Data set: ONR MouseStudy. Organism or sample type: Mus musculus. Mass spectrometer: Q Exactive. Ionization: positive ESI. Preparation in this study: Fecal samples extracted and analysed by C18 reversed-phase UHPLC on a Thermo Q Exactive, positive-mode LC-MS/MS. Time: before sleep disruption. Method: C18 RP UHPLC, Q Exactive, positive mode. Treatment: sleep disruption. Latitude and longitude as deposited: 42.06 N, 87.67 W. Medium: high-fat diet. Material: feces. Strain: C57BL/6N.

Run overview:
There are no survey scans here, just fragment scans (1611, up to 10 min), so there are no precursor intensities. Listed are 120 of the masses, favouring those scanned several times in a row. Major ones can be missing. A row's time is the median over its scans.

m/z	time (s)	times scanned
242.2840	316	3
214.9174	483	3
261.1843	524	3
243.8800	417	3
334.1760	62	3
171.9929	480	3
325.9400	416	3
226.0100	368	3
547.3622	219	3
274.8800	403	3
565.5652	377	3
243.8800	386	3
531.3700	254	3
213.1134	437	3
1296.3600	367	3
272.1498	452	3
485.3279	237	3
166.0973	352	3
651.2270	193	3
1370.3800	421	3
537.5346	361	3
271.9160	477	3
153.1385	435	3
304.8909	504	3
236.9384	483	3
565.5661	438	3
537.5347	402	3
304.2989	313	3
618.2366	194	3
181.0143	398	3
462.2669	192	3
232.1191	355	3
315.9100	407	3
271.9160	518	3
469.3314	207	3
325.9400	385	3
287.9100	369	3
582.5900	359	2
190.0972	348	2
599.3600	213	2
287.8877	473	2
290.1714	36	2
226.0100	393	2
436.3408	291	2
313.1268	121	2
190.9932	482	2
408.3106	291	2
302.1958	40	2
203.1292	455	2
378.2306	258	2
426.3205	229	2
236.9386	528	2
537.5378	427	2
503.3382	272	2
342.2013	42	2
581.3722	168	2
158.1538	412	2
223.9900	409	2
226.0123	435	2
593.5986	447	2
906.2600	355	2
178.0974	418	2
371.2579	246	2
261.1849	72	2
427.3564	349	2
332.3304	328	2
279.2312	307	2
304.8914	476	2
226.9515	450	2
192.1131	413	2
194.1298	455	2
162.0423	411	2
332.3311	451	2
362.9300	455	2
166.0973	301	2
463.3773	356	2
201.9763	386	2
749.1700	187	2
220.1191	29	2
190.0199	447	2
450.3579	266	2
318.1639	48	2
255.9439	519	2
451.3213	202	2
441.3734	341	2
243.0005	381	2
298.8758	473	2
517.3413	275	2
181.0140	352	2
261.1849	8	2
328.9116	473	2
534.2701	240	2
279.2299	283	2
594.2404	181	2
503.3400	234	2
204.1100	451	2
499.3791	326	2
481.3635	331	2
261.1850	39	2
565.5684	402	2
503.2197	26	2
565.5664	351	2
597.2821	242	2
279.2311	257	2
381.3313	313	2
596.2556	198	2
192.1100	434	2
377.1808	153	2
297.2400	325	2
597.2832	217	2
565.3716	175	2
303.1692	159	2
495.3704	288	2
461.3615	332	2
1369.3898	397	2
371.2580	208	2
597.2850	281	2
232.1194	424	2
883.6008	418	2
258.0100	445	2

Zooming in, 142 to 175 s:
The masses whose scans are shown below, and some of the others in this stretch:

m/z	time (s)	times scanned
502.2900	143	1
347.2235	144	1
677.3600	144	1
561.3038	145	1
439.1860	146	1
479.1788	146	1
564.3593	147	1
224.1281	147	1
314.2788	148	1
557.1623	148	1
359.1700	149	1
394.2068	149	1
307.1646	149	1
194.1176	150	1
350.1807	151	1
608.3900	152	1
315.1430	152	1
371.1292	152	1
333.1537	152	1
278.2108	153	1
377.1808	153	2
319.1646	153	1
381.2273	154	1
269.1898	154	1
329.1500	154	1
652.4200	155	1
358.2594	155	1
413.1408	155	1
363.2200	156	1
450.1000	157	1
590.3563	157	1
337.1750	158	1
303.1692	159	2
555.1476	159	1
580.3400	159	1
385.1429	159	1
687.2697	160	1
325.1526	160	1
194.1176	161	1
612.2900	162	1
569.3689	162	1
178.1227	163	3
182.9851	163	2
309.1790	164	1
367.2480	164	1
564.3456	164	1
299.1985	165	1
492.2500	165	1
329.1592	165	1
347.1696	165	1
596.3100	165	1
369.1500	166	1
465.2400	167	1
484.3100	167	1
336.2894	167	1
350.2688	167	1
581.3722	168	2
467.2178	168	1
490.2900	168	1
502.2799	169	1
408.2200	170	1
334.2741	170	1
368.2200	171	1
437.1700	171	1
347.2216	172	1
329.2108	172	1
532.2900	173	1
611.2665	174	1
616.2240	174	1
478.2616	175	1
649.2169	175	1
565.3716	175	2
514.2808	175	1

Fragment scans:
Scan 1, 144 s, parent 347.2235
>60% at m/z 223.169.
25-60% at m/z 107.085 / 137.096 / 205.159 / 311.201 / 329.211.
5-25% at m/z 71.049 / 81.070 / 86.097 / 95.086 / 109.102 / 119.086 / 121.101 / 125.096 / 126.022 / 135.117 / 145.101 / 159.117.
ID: Precursor loses H2O to 329.211, 2 H2O to 311.201. Fragments with one fitting formula: 159.117 C12H15+, 145.101 C11H13+, 135.117 C10H15+, 121.101 C9H13+, 119.086 C9H11+, 109.102 C8H13+, 107.085 C8H11+, 95.086 C7H11+, 86.097 C5H12N+, 81.070 C6H9+. Often a marker: 86.097 (leucine or isoleucine immonium); isomers are possible.

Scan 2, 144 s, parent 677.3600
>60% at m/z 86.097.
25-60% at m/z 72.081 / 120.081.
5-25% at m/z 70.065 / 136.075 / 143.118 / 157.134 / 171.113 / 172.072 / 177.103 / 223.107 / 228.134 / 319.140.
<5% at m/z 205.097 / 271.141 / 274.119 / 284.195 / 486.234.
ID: Fragments with one fitting formula: 120.081 C8H10N+, 86.097 C5H12N+, 72.081 C4H10N+, 70.065 C4H8N+. Often a marker: 120.081 (phenylalanine immonium), 86.097 (leucine or isoleucine immonium); isomers are possible.

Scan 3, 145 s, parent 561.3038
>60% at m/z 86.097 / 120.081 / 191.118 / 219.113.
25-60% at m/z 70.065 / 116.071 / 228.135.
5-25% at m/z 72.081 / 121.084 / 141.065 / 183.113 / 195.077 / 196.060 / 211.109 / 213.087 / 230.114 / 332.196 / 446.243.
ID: C27H41N6O7+; most likely C27H40N6O7 as [M+H]+. No structure assigned. Likely class: Polypeptides.
Fragment ions:
  70.065 C4H8N+
  72.081 C4H10N+
  86.097 C5H12N+
  116.071 C5H10NO2+
  120.081 C8H10N+
  141.065 C6H9N2O2+
  183.113 C9H15N2O2+
  191.118 C11H15N2O+
  195.077 C9H11N2O3+
  211.109 C10H15N2O3+
  219.113 C12H15N2O2+
  228.135 C10H18N3O3+
  230.114 C9H16N3O4+

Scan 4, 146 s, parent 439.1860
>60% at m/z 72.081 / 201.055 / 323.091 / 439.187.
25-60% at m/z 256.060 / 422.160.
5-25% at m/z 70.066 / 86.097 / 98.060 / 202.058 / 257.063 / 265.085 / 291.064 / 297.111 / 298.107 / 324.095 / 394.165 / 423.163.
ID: C24H27N2O6+; most likely C24H26N2O6 as [M+H]+. No structure assigned.
Fragment ions:
  70.066 C4H8N+
  72.081 C4H10N+
  86.097 C5H12N+
  98.060 C5H8NO+
  201.055 C12H9O3+
  256.060 C14H10NO4+
  265.085 C17H13O3+
  291.064 C18H11O4+
  297.111 C18H17O4+
  298.107 C17H16NO4+
  323.091 C19H15O5+
  394.165 C23H24NO5+ (CH3NO lost)
  422.160 C24H24NO6+ (NH3 lost)
  439.187 precursor

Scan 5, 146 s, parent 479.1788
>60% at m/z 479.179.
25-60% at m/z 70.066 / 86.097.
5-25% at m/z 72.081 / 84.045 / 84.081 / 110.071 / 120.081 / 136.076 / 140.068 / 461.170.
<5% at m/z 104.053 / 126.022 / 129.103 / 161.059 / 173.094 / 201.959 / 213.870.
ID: Ion formula probably C24H28N2NaO7+. This ion alone may not settle the call.
Fragment ions:
  70.066 C4H8N+
  72.081 C4H10N+
  84.045 C4H6NO+
  84.081 C5H10N+
  86.097 C5H12N+
  120.081 C8H10N+
  129.103 C6H13N2O+
  136.076 C8H10NO+
  140.068 C5H11NNaO2+
  161.059 C10H9O2+
  173.094 C10H14NaO+
  461.170 C24H26N2NaO6+ (H2O lost)
  479.179 precursor

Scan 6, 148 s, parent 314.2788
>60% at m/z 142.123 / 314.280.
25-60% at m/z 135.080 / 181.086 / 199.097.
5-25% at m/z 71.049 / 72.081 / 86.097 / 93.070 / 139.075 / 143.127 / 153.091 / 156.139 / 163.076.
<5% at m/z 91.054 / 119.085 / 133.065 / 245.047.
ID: Fragments with one fitting formula: 93.070 C7H9+, 86.097 C5H12N+, 72.081 C4H10N+.

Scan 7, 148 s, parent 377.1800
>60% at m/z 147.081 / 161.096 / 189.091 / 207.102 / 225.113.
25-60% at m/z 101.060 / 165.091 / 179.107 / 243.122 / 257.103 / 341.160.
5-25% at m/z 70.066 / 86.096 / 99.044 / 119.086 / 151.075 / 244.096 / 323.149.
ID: The ion at 189.091 would be the monomer if this is a proton-bound dimer. Precursor loses 2 H2O to 341.160, 3 H2O to 323.149. Fragments with one fitting formula: 119.086 C9H11+, 86.096 C5H12N+, 70.066 C4H8N+. Often a marker: 86.096 (leucine or isoleucine immonium), 70.066 (proline immonium); isomers are possible.

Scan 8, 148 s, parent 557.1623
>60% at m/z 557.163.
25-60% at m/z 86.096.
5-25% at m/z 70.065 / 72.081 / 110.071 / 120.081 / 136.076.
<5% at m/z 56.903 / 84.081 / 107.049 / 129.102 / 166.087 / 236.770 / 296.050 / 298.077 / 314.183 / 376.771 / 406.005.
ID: Fragments with one fitting formula: 120.081 C8H10N+, 86.096 C5H12N+, 84.081 C5H10N+, 72.081 C4H10N+, 70.065 C4H8N+. Often a marker: 120.081 (phenylalanine immonium), 86.096 (leucine or isoleucine immonium), 70.065 (proline immonium); isomers are possible. Formula candidates: C23H29N2O14+, score 0.11.

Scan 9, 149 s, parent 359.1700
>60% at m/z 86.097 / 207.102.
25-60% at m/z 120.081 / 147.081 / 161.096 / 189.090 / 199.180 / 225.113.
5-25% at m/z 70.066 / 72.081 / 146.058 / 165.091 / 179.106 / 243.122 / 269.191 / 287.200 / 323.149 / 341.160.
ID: Precursor loses H2O to 341.160, 2 H2O to 323.149, C6H12O6 to 179.106. Fragments with one fitting formula: 120.081 C8H10N+, 86.097 C5H12N+, 72.081 C4H10N+, 70.066 C4H8N+. Often a marker: 120.081 (phenylalanine immonium), 86.097 (leucine or isoleucine immonium); isomers are possible. Formula candidates: C18H23N4O4+, score 0.24.

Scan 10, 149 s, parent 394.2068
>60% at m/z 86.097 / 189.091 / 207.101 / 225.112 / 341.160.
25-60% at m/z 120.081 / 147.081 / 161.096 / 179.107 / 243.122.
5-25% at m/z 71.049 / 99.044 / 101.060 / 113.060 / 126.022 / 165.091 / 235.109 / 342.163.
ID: Fragments with one fitting formula: 120.081 C8H10N+, 86.097 C5H12N+. Often a marker: 120.081 (phenylalanine immonium), 86.097 (leucine or isoleucine immonium); isomers are possible.

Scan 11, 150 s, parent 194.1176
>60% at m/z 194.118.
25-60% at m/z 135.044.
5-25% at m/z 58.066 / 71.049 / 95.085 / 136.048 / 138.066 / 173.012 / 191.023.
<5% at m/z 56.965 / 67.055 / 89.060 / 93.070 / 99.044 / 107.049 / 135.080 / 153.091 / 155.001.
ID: C11H16NO2+; most likely C11H15NO2 as [M+H]+. No structure assigned.
Fragment ions:
  58.066 C3H8N+
  67.055 C5H7+
  71.049 C4H7O+
  93.070 C7H9+
  95.085 C7H11+ (C4H5NO2 lost)
  99.044 C5H7O2+ (C6H9N lost)
  107.049 C7H7O+ (C4H9NO lost)
  135.044 C8H7O2+ (C3H9N lost)
  135.080 C9H11O+ (C2H5NO lost)
  153.091 C9H13O2+ (C2H3N lost)
  194.118 precursor

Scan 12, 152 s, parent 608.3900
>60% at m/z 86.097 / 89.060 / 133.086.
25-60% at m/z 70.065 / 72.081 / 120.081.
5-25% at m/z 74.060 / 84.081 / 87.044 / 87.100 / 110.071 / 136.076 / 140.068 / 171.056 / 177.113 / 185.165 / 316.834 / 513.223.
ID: Ion formula probably C26H58NO14+.
Fragment ions:
  87.044 C4H7O2+
  89.060 C4H9O2+
  133.086 C6H13O3+
  177.113 C8H17O4+

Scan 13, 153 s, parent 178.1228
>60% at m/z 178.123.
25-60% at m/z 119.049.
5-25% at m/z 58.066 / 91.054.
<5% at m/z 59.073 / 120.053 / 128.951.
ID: Ion formula C11H16NO+; adduct and structure open. Likely class: Benzene and substituted derivatives.
Ranked candidates for C11H16NO [M]+:
  (3-formylphenyl)methyl-trimethylazanium, C[N+](C)(C)Cc1cccc(C=O)c1: 0.34
  (2-formylphenyl)methyl-trimethylazanium, C[N+](C)(C)Cc1ccccc1C=O: 0.27
  trimethyl(phenacyl)azanium, C[N+](C)(C)CC(=O)c1ccccc1: 0.16
  (4-formylphenyl)methyl-trimethylazanium, C[N+](C)(C)Cc1ccc(C=O)cc1: 0.04
  not listed: 0.19
Fragment ions:
  58.066 C3H8N+
  91.054 C7H7+ (C4H9NO lost)
  119.049 C8H7O+ (C3H9N lost)
  178.123 precursor

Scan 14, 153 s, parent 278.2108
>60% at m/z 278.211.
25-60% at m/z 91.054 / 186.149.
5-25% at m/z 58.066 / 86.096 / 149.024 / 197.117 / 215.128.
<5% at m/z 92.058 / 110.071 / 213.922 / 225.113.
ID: C17H28NO2+; most likely C17H28NO2 as [M]+. No structure assigned. Likely class: Benzene and substituted derivatives.
Ranked candidates for C17H28NO2 [M]+:
  C[N+](C)(CCCCCCCC(=O)O)Cc1ccccc1 (in silico): 0.24
  not listed: 0.76
Fragment ions:
  58.066 C3H8N+
  86.096 C5H12N+
  91.054 C7H7+
  186.149 C10H20NO2+ (C7H8 lost)
  278.211 precursor

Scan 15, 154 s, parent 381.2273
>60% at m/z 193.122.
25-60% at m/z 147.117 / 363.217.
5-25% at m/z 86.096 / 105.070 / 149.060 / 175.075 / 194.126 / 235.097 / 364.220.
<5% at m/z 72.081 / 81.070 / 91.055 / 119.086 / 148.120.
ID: Ion formula probably C21H33O6+. This ion alone may not settle the call.
Fragment ions:
  105.070 C8H9+
  119.086 C9H11+
  147.117 C11H15+
  149.060 C9H9O2+
  175.075 C11H11O2+
  193.122 C12H17O2+
  235.097 C13H15O4+
  363.217 C21H31O5+ (H2O lost)

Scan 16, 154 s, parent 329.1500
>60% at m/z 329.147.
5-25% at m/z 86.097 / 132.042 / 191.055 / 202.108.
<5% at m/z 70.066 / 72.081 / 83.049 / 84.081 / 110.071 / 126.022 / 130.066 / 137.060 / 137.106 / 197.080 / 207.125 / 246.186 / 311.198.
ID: Ion formula probably C16H22N2NaO4+. This ion alone may not settle the call.
Fragment ions:
  70.066 C4H8N+
  72.081 C4H10N+
  83.049 C5H7O+
  84.081 C5H10N+
  86.097 C5H12N+
  130.066 C9H8N+
  132.042 C6H7NNaO+
  137.060 C8H9O2+
  202.108 C9H16NO4+
  329.147 precursor

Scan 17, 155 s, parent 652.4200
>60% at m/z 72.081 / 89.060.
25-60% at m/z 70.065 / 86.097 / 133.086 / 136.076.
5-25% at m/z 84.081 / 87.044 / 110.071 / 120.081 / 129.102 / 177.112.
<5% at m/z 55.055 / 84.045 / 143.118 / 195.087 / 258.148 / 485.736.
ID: Fragments with one fitting formula: 120.081 C8H10N+, 89.060 C4H9O2+, 87.044 C4H7O2+, 86.097 C5H12N+, 84.081 C5H10N+, 72.081 C4H10N+, 70.065 C4H8N+. Often a marker: 89.060 (polyethylene glycol unit), 86.097 (leucine or isoleucine immonium), 70.065 (proline immonium); isomers are possible.

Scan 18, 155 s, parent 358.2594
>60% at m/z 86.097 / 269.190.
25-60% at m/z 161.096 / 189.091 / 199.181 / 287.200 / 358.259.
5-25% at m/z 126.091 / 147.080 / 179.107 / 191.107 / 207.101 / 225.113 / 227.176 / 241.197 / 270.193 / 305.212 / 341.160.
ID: Fragments with one fitting formula: 86.097 C5H12N+. Often a marker: 86.097 (leucine or isoleucine immonium); isomers are possible.

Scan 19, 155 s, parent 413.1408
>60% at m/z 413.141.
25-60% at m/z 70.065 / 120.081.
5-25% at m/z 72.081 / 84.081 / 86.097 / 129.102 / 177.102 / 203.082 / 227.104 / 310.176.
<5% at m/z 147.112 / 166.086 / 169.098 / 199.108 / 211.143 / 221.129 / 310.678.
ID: Fragments with one fitting formula: 147.112 C6H15N2O2+, 120.081 C8H10N+, 86.097 C5H12N+, 84.081 C5H10N+, 72.081 C4H10N+, 70.065 C4H8N+. Often a marker: 120.081 (phenylalanine immonium), 86.097 (leucine or isoleucine immonium), 70.065 (proline immonium); isomers are possible. Formula candidates: C14H25N2O12+, score 0.34; C15H21N6O8+, score 0.08.

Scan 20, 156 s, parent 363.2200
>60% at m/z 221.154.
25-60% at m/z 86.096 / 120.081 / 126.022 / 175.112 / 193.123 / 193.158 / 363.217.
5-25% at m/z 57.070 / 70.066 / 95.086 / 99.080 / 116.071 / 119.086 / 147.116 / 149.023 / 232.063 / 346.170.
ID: Fragments with one fitting formula: 120.081 C8H10N+, 119.086 C9H11+, 116.071 C5H10NO2+, 95.086 C7H11+, 86.096 C5H12N+, 70.066 C4H8N+, 57.070 C4H9+. Often a marker: 120.081 (phenylalanine immonium), 86.096 (leucine or isoleucine immonium), 70.066 (proline immonium); isomers are possible.

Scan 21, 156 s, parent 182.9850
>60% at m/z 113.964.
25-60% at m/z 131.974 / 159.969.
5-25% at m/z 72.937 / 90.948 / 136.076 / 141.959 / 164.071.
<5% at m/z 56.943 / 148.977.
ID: Likely inorganic or metal-containing ion.

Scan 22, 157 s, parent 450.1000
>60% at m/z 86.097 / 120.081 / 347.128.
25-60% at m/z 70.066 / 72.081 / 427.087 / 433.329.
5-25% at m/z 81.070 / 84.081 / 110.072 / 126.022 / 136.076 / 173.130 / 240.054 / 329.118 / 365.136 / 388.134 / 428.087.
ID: Fragments with one fitting formula: 120.081 C8H10N+, 86.097 C5H12N+, 84.081 C5H10N+, 81.070 C6H9+, 72.081 C4H10N+, 70.066 C4H8N+. Often a marker: 120.081 (phenylalanine immonium), 86.097 (leucine or isoleucine immonium), 70.066 (proline immonium); isomers are possible.

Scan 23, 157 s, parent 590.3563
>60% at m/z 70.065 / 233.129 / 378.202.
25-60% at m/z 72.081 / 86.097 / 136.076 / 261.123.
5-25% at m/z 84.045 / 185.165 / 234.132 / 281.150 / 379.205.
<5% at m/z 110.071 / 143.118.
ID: C30H48N5O7+; most likely C30H47N5O7 as [M+H]+. No structure assigned. Likely class: Polypeptides.
Ranked candidates for C30H47N5O7 [M+H]+:
  CC(C)CC(N)C(=O)NC(C(=O)N1CCCC1C(=O)NC(Cc1ccc(O)cc1)C(=O)NC(C(=O)O)C(C)C)C(C)C (in silico): 0.09
  CCC(C)C(NC(=O)C(N)C(C)C)C(=O)N1CCCC1C(=O)NC(Cc1ccc(O)cc1)C(=O)NC(C(=O)O)C(C)C (in silico): 0.06
  not listed: 0.85
Fragment ions:
  70.065 C4H8N+
  72.081 C4H10N+
  84.045 C4H6NO+
  86.097 C5H12N+
  136.076 C8H10NO+
  185.165 C10H21N2O+
  233.129 C13H17N2O2+
  261.123 C14H17N2O3+
  281.150 C14H21N2O4+
  378.202 C19H28N3O5+

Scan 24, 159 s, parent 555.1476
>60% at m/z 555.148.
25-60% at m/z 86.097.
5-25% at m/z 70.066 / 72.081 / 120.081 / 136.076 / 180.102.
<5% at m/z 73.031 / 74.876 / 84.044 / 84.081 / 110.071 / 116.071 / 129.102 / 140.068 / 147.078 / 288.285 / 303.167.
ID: Fragments with one fitting formula: 120.081 C8H10N+, 116.071 C5H10NO2+, 86.097 C5H12N+, 84.081 C5H10N+, 84.044 C4H6NO+, 72.081 C4H10N+, 70.066 C4H8N+. Often a marker: 120.081 (phenylalanine immonium), 86.097 (leucine or isoleucine immonium), 70.066 (proline immonium); isomers are possible.

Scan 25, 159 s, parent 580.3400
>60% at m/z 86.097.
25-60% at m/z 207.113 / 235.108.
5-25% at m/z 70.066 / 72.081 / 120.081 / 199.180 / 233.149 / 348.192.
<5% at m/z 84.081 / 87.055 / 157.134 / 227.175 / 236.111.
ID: C28H46N5O8+; most likely C28H45N5O8 as [M+H]+. No structure assigned.
Fragment ions:
  70.066 C4H8N+
  72.081 C4H10N+
  84.081 C5H10N+
  86.097 C5H12N+
  120.081 C8H10N+
  157.134 C8H17N2O+
  199.180 C11H23N2O+
  207.113 C11H15N2O2+
  227.175 C12H23N2O2+
  233.149 C10H21N2O4+
  235.108 C12H15N2O3+
  348.192 C18H26N3O4+

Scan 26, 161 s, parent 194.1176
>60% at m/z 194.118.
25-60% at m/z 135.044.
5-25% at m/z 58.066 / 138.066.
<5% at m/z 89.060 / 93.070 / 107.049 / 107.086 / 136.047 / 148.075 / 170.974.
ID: Ion formula C11H16NO2+; adduct and structure open.
Fragment ions:
  58.066 C3H8N+
  93.070 C7H9+
  135.044 C8H7O2+ (C3H9N lost)
  148.075 C9H10NO+ (C2H6O lost)
  194.118 precursor

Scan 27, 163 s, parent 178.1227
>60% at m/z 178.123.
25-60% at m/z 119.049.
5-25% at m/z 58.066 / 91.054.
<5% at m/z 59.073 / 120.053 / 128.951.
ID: Ion formula C11H16NO+; adduct and structure open. Likely class: Benzene and substituted derivatives.
Ranked candidates for C11H16NO [M]+:
  (3-formylphenyl)methyl-trimethylazanium, C[N+](C)(C)Cc1cccc(C=O)c1: 0.34
  (2-formylphenyl)methyl-trimethylazanium, C[N+](C)(C)Cc1ccccc1C=O: 0.27
  trimethyl(phenacyl)azanium, C[N+](C)(C)CC(=O)c1ccccc1: 0.16
  (4-formylphenyl)methyl-trimethylazanium, C[N+](C)(C)Cc1ccc(C=O)cc1: 0.04
  not listed: 0.19
Fragment ions:
  58.066 C3H8N+
  91.054 C7H7+ (C4H9NO lost)
  119.049 C8H7O+ (C3H9N lost)
  178.123 precursor

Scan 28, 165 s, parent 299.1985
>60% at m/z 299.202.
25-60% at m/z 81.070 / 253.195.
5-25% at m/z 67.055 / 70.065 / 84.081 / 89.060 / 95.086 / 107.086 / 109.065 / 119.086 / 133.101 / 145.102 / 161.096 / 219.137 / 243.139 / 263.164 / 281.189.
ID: Precursor loses H2O to 281.189. Fragments with one fitting formula: 145.102 C11H13+, 133.101 C10H13+, 119.086 C9H11+, 107.086 C8H11+, 95.086 C7H11+, 89.060 C4H9O2+, 84.081 C5H10N+, 81.070 C6H9+, 70.065 C4H8N+, 67.055 C5H7+. Often a marker: 89.060 (polyethylene glycol unit), 84.081 (lysine or pipecolate immonium), 70.065 (proline immonium); isomers are possible.

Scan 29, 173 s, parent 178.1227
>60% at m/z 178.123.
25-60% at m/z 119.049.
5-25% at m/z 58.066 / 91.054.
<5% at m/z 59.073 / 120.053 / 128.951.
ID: Ion formula C11H16NO+; adduct and structure open. Likely class: Benzene and substituted derivatives.
Ranked candidates for C11H16NO [M]+:
  (3-formylphenyl)methyl-trimethylazanium, C[N+](C)(C)Cc1cccc(C=O)c1: 0.34
  (2-formylphenyl)methyl-trimethylazanium, C[N+](C)(C)Cc1ccccc1C=O: 0.27
  trimethyl(phenacyl)azanium, C[N+](C)(C)CC(=O)c1ccccc1: 0.16
  (4-formylphenyl)methyl-trimethylazanium, C[N+](C)(C)Cc1ccc(C=O)cc1: 0.04
  not listed: 0.19
Fragment ions:
  58.066 C3H8N+
  91.054 C7H7+ (C4H9NO lost)
  119.049 C8H7O+ (C3H9N lost)
  178.123 precursor

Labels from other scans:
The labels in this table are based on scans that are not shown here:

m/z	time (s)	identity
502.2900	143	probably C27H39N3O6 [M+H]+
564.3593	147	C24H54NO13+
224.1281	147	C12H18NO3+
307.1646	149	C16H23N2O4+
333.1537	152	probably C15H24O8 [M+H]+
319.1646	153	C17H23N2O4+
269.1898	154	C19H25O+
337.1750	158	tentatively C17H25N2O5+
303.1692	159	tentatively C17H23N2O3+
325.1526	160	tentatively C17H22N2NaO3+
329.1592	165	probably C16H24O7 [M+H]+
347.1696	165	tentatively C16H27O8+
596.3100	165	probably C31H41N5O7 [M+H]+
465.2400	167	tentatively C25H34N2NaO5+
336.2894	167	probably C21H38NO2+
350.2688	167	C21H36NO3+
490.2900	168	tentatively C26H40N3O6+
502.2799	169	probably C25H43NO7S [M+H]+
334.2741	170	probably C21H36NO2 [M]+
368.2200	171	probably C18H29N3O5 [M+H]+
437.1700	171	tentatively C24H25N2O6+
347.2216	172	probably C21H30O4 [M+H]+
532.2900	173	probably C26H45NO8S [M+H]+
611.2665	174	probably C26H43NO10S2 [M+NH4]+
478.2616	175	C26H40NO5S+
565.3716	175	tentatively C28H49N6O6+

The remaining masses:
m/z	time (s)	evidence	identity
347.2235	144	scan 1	unlabelled
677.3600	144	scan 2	unlabelled
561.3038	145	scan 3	probably C27H40N6O7 [M+H]+
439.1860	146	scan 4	probably C24H26N2O6 [M+H]+
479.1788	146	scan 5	tentatively C24H28N2NaO7+
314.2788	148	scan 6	unlabelled
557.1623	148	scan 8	unlabelled
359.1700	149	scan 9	unlabelled
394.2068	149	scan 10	unlabelled
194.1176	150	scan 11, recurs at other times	probably C11H15NO2 [M+H]+ (perhaps background, or a peak's tail)
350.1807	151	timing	probably [M+NH4]+ of the molecule that gives 333.1537 (C15H24O8)
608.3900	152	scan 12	tentatively C26H58NO14+
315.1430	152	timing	probably [M+H-H2O]+ of the molecule that gives 333.1537 (C15H24O8)
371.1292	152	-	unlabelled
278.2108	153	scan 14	probably C17H28NO2 [M]+
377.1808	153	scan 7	unlabelled
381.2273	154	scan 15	tentatively C21H33O6+
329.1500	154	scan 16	tentatively C16H22N2NaO4+
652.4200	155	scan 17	unlabelled
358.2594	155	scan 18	unlabelled
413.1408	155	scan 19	unlabelled
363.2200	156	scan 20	unlabelled
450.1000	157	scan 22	unlabelled
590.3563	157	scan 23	probably C30H47N5O7 [M+H]+
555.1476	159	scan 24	unlabelled
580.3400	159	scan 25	probably C28H45N5O8 [M+H]+
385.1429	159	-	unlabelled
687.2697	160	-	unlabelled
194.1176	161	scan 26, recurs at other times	C11H16NO2+ (perhaps background, or a peak's tail)
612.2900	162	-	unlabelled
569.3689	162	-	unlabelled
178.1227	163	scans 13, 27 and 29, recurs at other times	C11H16NO+ (perhaps background, or a peak's tail)
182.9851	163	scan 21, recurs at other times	probably an inorganic or metal-containing ion (perhaps background, or a peak's tail)
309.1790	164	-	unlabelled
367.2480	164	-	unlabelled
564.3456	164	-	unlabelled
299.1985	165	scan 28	unlabelled
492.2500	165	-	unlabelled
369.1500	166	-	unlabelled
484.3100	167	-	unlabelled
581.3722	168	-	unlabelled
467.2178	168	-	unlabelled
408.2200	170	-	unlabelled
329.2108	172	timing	probably [M+H-H2O]+ of the molecule that gives 347.2216 (C21H30O4)
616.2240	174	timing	probably [M+Na]+ of the molecule that gives 611.2665 (C26H43NO10S2)
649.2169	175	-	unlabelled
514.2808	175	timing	probably [M+H-H2O]+ of the molecule that gives 532.2900 (C26H45NO8S)

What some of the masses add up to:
- At 152 s, 3 masses probably come from one molecule, C15H24O8: 333.1537 [M+H]+, 350.1807 [M+NH4]+ and 315.1430 [M+H-H2O]+.
- At 172 s, 2 masses probably come from one molecule, C21H30O4: 347.2216 [M+H]+ and 329.2108 [M+H-H2O]+.
- At 173 s, 2 masses probably come from one molecule, C26H45NO8S: 532.2900 [M+H]+ and 514.2808 [M+H-H2O]+.
- At 174 s, 2 masses probably come from one molecule, C26H43NO10S2: 611.2665 [M+NH4]+ and 616.2240 [M+Na]+.